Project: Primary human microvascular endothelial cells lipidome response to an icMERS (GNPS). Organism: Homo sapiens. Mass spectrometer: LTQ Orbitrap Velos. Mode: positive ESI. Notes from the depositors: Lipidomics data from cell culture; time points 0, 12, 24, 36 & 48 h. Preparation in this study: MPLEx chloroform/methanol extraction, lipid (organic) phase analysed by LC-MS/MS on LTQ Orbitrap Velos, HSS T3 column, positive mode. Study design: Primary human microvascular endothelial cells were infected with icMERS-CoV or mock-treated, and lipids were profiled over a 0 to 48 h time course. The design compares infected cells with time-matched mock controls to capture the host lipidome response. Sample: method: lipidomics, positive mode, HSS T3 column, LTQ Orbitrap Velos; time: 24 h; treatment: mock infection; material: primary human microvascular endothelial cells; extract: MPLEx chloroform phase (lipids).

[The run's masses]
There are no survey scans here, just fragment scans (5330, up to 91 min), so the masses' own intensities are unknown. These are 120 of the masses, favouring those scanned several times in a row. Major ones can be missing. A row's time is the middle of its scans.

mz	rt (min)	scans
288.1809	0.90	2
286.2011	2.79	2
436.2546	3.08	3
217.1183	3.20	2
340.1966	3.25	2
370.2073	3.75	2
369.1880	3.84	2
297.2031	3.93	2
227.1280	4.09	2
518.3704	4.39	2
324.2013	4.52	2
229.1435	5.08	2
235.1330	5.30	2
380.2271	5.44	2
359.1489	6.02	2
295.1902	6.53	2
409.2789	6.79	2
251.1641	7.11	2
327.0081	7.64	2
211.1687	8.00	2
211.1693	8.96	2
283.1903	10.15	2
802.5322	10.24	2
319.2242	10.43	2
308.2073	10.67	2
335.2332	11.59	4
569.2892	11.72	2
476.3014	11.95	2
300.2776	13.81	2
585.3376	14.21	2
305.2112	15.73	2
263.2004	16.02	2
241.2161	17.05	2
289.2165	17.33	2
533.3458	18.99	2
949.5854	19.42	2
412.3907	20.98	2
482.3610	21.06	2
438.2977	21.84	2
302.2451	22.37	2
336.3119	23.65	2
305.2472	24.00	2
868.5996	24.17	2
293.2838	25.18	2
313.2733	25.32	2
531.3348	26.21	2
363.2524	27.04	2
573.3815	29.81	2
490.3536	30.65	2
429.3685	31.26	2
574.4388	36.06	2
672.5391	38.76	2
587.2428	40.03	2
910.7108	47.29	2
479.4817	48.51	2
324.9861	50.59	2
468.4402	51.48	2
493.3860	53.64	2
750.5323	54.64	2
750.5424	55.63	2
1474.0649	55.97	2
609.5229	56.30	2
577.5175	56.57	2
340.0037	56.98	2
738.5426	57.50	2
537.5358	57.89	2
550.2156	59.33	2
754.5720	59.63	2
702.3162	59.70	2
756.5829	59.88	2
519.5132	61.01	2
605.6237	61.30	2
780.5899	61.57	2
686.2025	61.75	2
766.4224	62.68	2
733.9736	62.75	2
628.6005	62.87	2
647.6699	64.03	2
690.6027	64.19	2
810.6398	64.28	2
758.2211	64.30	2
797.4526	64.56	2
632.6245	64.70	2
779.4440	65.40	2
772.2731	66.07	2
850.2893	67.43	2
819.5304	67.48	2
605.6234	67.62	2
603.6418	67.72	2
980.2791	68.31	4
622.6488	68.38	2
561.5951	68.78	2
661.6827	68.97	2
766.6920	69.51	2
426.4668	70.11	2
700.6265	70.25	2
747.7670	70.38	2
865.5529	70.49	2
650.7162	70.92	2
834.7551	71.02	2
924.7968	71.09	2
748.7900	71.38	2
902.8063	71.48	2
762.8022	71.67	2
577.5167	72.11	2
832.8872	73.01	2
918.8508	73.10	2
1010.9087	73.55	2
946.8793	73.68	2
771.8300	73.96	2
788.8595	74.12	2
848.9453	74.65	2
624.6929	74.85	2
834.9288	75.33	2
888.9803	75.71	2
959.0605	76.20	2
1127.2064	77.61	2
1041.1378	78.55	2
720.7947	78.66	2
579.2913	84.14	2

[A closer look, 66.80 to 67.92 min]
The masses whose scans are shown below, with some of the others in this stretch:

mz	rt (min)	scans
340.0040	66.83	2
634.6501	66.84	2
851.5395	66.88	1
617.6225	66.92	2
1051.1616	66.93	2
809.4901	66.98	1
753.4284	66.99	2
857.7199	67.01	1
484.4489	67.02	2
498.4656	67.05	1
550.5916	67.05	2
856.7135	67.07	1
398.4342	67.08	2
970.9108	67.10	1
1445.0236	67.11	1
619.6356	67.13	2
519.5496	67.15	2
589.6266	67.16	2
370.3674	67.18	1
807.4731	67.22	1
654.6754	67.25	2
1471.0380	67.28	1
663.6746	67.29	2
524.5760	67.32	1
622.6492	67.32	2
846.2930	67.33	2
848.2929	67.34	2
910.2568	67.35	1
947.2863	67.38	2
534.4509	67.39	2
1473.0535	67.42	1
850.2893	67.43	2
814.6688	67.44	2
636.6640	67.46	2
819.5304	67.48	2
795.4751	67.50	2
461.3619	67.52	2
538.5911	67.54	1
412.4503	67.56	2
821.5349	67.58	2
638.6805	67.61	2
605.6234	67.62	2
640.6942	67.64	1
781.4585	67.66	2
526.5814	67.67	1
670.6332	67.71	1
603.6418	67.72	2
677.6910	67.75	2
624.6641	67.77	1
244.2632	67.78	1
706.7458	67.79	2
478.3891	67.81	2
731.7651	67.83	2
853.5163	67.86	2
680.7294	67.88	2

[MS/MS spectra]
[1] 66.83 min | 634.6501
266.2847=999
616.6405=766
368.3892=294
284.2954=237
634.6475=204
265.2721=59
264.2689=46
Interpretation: The ion is C42H84NO2+.
Assigned peaks: 264.2689: C18H34N+ | 266.2847: C18H36N+ | 284.2954: C18H38NO+ | 368.3892: C24H50NO+ | 616.6405: C42H82NO+ (H2O lost) | 634.6475: C42H84NO2+ (precursor)

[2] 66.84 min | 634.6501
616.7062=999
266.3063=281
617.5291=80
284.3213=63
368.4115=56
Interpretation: Likely inorganic or metal-containing ion.

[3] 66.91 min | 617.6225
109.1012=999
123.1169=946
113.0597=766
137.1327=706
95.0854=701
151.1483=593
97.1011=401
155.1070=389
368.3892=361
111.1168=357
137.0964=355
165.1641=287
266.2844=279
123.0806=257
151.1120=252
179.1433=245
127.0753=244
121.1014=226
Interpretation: Ion formula probably C42H81O2+. This ion alone may not settle the call.
Assigned peaks: 95.0854: C7H11+ | 97.1011: C7H13+ | 109.1012: C8H13+ | 111.1168: C8H15+ | 113.0597: C6H9O2+ | 121.1014: C9H13+ | 123.0806: C8H11O+ | 123.1169: C9H15+ | 127.0753: C7H11O2+ | 137.0964: C9H13O+ | 137.1327: C10H17+ | 151.1120: C10H15O+ | 151.1483: C11H19+ | 155.1070: C9H15O2+ | 165.1641: C12H21+ | 179.1433: C12H19O+

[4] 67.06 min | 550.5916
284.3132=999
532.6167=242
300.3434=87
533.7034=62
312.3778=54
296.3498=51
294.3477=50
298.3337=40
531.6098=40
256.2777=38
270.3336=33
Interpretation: Ion formula probably C37H76NO+. A better scan would help confirm this.

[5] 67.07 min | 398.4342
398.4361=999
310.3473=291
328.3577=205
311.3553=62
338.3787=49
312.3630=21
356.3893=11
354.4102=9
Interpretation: The ion is C26H56NO+.
Assigned peaks: 310.3473: C21H44N+ (C5H12O lost) | 312.3630: C21H46N+ (C5H10O lost) | 328.3577: C21H46NO+ (C5H10 lost) | 338.3787: C23H48N+ (C3H8O lost) | 398.4361: C26H56NO+ (precursor)

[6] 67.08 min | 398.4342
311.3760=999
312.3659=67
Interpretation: The ion is C26H56NO+. A better scan would help confirm this. Some main peaks are unassigned, so the spectrum may be mixed.

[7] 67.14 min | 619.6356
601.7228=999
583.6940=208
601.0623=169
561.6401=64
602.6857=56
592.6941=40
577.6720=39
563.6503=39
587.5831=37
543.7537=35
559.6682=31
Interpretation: The ion is C42H83O2+. A better scan would help confirm this. Some main peaks are unassigned, so the spectrum may be mixed.

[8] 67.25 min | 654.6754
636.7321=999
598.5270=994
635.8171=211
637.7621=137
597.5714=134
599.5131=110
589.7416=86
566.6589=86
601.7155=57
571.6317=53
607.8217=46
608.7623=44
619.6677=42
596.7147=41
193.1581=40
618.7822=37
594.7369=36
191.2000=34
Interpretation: Likely inorganic or metal-containing ion.

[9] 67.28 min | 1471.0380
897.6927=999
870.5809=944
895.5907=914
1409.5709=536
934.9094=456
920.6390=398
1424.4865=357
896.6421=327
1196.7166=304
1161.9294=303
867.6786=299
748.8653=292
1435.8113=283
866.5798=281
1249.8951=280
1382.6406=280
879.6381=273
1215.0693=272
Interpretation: Ion formula probably C81H150NO17P2+. Some main peaks are unassigned, so the spectrum may be mixed.

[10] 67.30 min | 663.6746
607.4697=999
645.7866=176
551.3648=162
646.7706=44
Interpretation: Ion formula probably C43H87N2O2+. This ion alone may not settle the call. Some main peaks are unassigned, so the spectrum may be mixed.

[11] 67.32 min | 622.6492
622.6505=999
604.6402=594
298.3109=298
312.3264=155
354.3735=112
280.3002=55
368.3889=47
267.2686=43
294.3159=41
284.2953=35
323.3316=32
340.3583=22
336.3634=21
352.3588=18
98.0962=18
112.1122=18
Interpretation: Likely formula C41H83NO2 ([M+H]+, ion C41H84NO2+).
Assigned peaks: 267.2686: C18H35O+ | 280.3002: C19H38N+ | 284.2953: C18H38NO+ | 294.3159: C20H40N+ | 298.3109: C19H40NO+ | 312.3264: C20H42NO+ | 323.3316: C22H43O+ | 354.3735: C23H48NO+ | 368.3889: C24H50NO+ | 604.6402: C41H82NO+ (H2O lost) | 622.6505: C41H84NO2+ (precursor)

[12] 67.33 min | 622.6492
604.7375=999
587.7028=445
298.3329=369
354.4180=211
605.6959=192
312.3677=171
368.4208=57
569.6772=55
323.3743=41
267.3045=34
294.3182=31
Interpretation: The ion is C41H84NO2+. A better scan would help confirm this. Some main peaks are unassigned, so the spectrum may be mixed.

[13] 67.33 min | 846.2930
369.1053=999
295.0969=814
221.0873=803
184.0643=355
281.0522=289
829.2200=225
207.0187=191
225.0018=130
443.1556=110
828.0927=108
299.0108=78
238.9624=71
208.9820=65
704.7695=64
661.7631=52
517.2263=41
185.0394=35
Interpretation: Likely siloxane background ion. A better scan would help confirm this.

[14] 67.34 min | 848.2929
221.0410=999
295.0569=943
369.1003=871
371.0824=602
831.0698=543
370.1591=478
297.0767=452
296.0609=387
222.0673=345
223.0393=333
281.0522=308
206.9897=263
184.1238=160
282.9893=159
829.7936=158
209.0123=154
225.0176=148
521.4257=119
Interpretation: Likely siloxane background ion. A better scan would help confirm this.

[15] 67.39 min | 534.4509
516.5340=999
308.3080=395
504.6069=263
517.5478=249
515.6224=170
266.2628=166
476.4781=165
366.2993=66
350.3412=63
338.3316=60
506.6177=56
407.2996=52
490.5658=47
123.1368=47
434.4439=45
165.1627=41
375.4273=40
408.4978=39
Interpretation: Ion formula probably C33H60NO4+.

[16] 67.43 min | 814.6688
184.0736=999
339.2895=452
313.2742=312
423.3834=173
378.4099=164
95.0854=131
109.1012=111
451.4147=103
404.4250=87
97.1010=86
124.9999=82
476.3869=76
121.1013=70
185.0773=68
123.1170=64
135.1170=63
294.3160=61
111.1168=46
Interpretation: The ion is C47H93NO7P+.
Assigned peaks: 95.0854: C7H11+ | 97.1010: C7H13+ | 109.1012: C8H13+ | 111.1168: C8H15+ | 121.1013: C9H13+ | 123.1170: C9H15+ | 124.9999: C2H6O4P+ | 135.1170: C10H15+ | 184.0736: C5H15NO4P+ | 294.3160: C20H40N+ | 313.2742: C19H37O3+ | 339.2895: C21H39O3+ | 378.4099: C26H52N+ | 404.4250: C28H54N+ | 423.3834: C27H51O3+ | 451.4147: C29H55O3+ | 476.3869: C26H55NO4P+

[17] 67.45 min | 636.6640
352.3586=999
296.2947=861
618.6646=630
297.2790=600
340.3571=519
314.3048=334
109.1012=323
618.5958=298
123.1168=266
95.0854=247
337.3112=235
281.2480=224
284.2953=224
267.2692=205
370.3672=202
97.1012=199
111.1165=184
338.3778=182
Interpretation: Ion formula probably C42H86NO2+.
Assigned peaks: 95.0854: C7H11+ | 97.1012: C7H13+ | 109.1012: C8H13+ | 111.1165: C8H15+ | 123.1168: C9H15+ | 267.2692: C18H35O+ | 281.2480: C18H33O2+ | 284.2953: C18H38NO+ | 296.2947: C19H38NO+ | 297.2790: C19H37O2+ | 314.3048: C19H40NO2+ | 337.3112: C22H41O2+ | 338.3778: C23H48N+ | 340.3571: C22H46NO+ | 352.3586: C23H46NO+ | 370.3672: C23H48NO2+

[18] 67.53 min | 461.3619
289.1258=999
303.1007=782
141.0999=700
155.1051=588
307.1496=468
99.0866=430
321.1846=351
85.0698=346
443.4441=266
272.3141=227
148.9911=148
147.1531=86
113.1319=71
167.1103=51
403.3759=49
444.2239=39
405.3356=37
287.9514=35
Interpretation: The ion is C29H49O4+. A better scan would help confirm this. Some main peaks are unassigned, so the spectrum may be mixed.

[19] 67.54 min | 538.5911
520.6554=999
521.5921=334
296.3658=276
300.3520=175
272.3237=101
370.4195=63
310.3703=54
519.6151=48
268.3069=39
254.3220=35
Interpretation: Likely inorganic or metal-containing ion.

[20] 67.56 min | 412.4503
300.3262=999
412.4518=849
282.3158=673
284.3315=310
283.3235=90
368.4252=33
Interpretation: Likely formula C27H58NO ([M]+, ion C27H58NO+).
Assigned peaks: 282.3158: C19H40N+ | 284.3315: C19H42N+ | 300.3262: C19H42NO+ | 412.4518: C27H58NO+ (precursor)

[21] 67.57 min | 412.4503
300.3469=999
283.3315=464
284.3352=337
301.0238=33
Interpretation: The ion is C27H58NO+. A better scan would help confirm this. Some main peaks are unassigned, so the spectrum may be mixed.

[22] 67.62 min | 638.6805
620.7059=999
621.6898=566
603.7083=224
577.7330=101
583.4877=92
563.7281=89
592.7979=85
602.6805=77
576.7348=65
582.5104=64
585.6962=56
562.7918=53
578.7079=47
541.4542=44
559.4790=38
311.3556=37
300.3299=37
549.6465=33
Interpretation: Ion formula probably C42H88NO2+. Some main peaks are unassigned, so the spectrum may be mixed.

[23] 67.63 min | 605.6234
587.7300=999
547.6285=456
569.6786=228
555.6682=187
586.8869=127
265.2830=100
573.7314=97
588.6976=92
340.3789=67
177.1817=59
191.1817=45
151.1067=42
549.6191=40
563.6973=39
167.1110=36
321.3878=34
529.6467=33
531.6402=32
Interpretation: Likely inorganic or metal-containing ion.

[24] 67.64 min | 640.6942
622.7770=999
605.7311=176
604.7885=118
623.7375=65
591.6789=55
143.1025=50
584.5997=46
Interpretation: Likely inorganic or metal-containing ion.

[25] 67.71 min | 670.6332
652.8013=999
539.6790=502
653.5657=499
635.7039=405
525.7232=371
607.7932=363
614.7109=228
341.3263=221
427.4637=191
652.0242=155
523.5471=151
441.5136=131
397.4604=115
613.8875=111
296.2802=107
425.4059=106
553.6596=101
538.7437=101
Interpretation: Ion formula probably C41H84NO5+. Some main peaks are unassigned, so the spectrum may be mixed.

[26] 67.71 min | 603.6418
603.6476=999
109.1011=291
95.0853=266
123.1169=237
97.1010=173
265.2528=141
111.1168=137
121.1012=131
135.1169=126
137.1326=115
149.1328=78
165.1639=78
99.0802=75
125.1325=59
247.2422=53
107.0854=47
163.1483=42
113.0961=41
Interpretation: Low-mass fragments fit 165.1639 C12H21+, 163.1483 C12H19+, 149.1328 C11H17+, 137.1326 C10H17+, 135.1169 C10H15+, 125.1325 C9H17+, 123.1169 C9H15+, 121.1012 C9H13+, 113.0961 C7H13O+, 111.1168 C8H15+, 109.1011 C8H13+, 107.0854 C8H11+, 99.0802 C6H11O+, 97.1010 C7H13+, 95.0853 C7H11+. Tentative formulas, best first: C42H83O+, score 0.49.

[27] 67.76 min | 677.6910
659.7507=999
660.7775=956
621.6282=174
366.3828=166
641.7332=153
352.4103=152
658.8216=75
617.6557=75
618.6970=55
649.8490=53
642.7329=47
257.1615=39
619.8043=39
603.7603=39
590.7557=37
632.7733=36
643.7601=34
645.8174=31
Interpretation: Likely inorganic or metal-containing ion.

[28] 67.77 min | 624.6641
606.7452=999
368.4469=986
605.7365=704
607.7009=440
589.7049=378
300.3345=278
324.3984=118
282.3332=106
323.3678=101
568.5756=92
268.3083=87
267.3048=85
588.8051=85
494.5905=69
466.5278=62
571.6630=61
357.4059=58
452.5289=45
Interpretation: Likely inorganic or metal-containing ion. A better scan would help confirm this.

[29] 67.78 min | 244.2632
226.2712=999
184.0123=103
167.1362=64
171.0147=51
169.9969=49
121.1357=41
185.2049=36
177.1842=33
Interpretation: Ion formula probably C15H34NO+. Some main peaks are unassigned, so the spectrum may be mixed.

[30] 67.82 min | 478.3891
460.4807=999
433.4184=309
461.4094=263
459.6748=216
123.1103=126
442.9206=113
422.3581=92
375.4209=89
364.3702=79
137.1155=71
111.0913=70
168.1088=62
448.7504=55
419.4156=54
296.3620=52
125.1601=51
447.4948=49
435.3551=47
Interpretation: Ion formula probably C29H52NO4+. A better scan would help confirm this. Some main peaks are unassigned, so the spectrum may be mixed.

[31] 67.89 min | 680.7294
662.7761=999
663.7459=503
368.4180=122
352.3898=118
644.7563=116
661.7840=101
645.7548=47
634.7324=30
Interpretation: Likely inorganic or metal-containing ion. A better scan would help confirm this.

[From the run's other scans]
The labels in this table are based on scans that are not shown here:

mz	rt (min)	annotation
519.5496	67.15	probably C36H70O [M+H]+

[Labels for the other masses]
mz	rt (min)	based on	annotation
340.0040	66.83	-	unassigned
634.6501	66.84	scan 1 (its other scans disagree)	C42H84NO2+
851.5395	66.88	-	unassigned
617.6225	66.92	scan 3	tentatively C42H81O2+
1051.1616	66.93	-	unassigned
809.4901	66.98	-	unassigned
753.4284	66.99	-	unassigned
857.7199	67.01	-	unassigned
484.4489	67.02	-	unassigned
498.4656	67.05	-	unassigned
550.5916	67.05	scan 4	tentatively C37H76NO+
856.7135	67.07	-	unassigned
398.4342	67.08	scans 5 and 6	C26H56NO+
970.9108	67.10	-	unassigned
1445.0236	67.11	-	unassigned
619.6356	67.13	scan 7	probably C42H83O2+ (the spectrum may be mixed)
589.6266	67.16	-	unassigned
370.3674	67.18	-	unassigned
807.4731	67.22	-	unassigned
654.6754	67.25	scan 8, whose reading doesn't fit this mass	unassigned
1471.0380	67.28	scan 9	tentatively C81H150NO17P2+ (the spectrum may be mixed)
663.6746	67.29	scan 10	tentatively C43H87N2O2+ (the spectrum may be mixed)
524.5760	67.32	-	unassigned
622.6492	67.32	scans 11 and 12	probably C41H83NO2 [M+H]+
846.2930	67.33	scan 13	probably a siloxane background ion
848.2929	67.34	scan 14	probably a siloxane background ion
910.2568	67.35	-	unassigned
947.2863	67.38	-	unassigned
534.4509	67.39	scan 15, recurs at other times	tentatively C33H60NO4+ (perhaps background, or a peak's tail)
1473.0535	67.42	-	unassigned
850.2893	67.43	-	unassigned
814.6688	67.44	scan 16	C47H93NO7P+
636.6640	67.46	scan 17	tentatively C42H86NO2+
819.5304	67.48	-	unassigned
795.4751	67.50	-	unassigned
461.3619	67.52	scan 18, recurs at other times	probably C29H49O4+ (the spectrum may be mixed) (perhaps background, or a peak's tail)
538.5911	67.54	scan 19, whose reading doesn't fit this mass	unassigned
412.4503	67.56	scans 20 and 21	probably C27H58NO [M]+
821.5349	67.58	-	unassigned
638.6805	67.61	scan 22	tentatively C42H88NO2+ (the spectrum may be mixed)
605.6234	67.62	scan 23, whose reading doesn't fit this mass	unassigned
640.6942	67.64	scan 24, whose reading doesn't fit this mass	unassigned
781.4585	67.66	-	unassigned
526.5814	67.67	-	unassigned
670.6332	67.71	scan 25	tentatively C41H84NO5+ (the spectrum may be mixed)
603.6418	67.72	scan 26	unassigned
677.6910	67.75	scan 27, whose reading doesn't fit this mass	unassigned
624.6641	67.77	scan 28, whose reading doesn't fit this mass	unassigned
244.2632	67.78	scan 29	tentatively C15H34NO+ (the spectrum may be mixed)
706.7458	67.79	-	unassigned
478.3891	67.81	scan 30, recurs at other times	tentatively C29H52NO4+ (the spectrum may be mixed) (perhaps background, or a peak's tail)
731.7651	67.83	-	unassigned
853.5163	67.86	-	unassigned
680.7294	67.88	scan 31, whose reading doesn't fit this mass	unassigned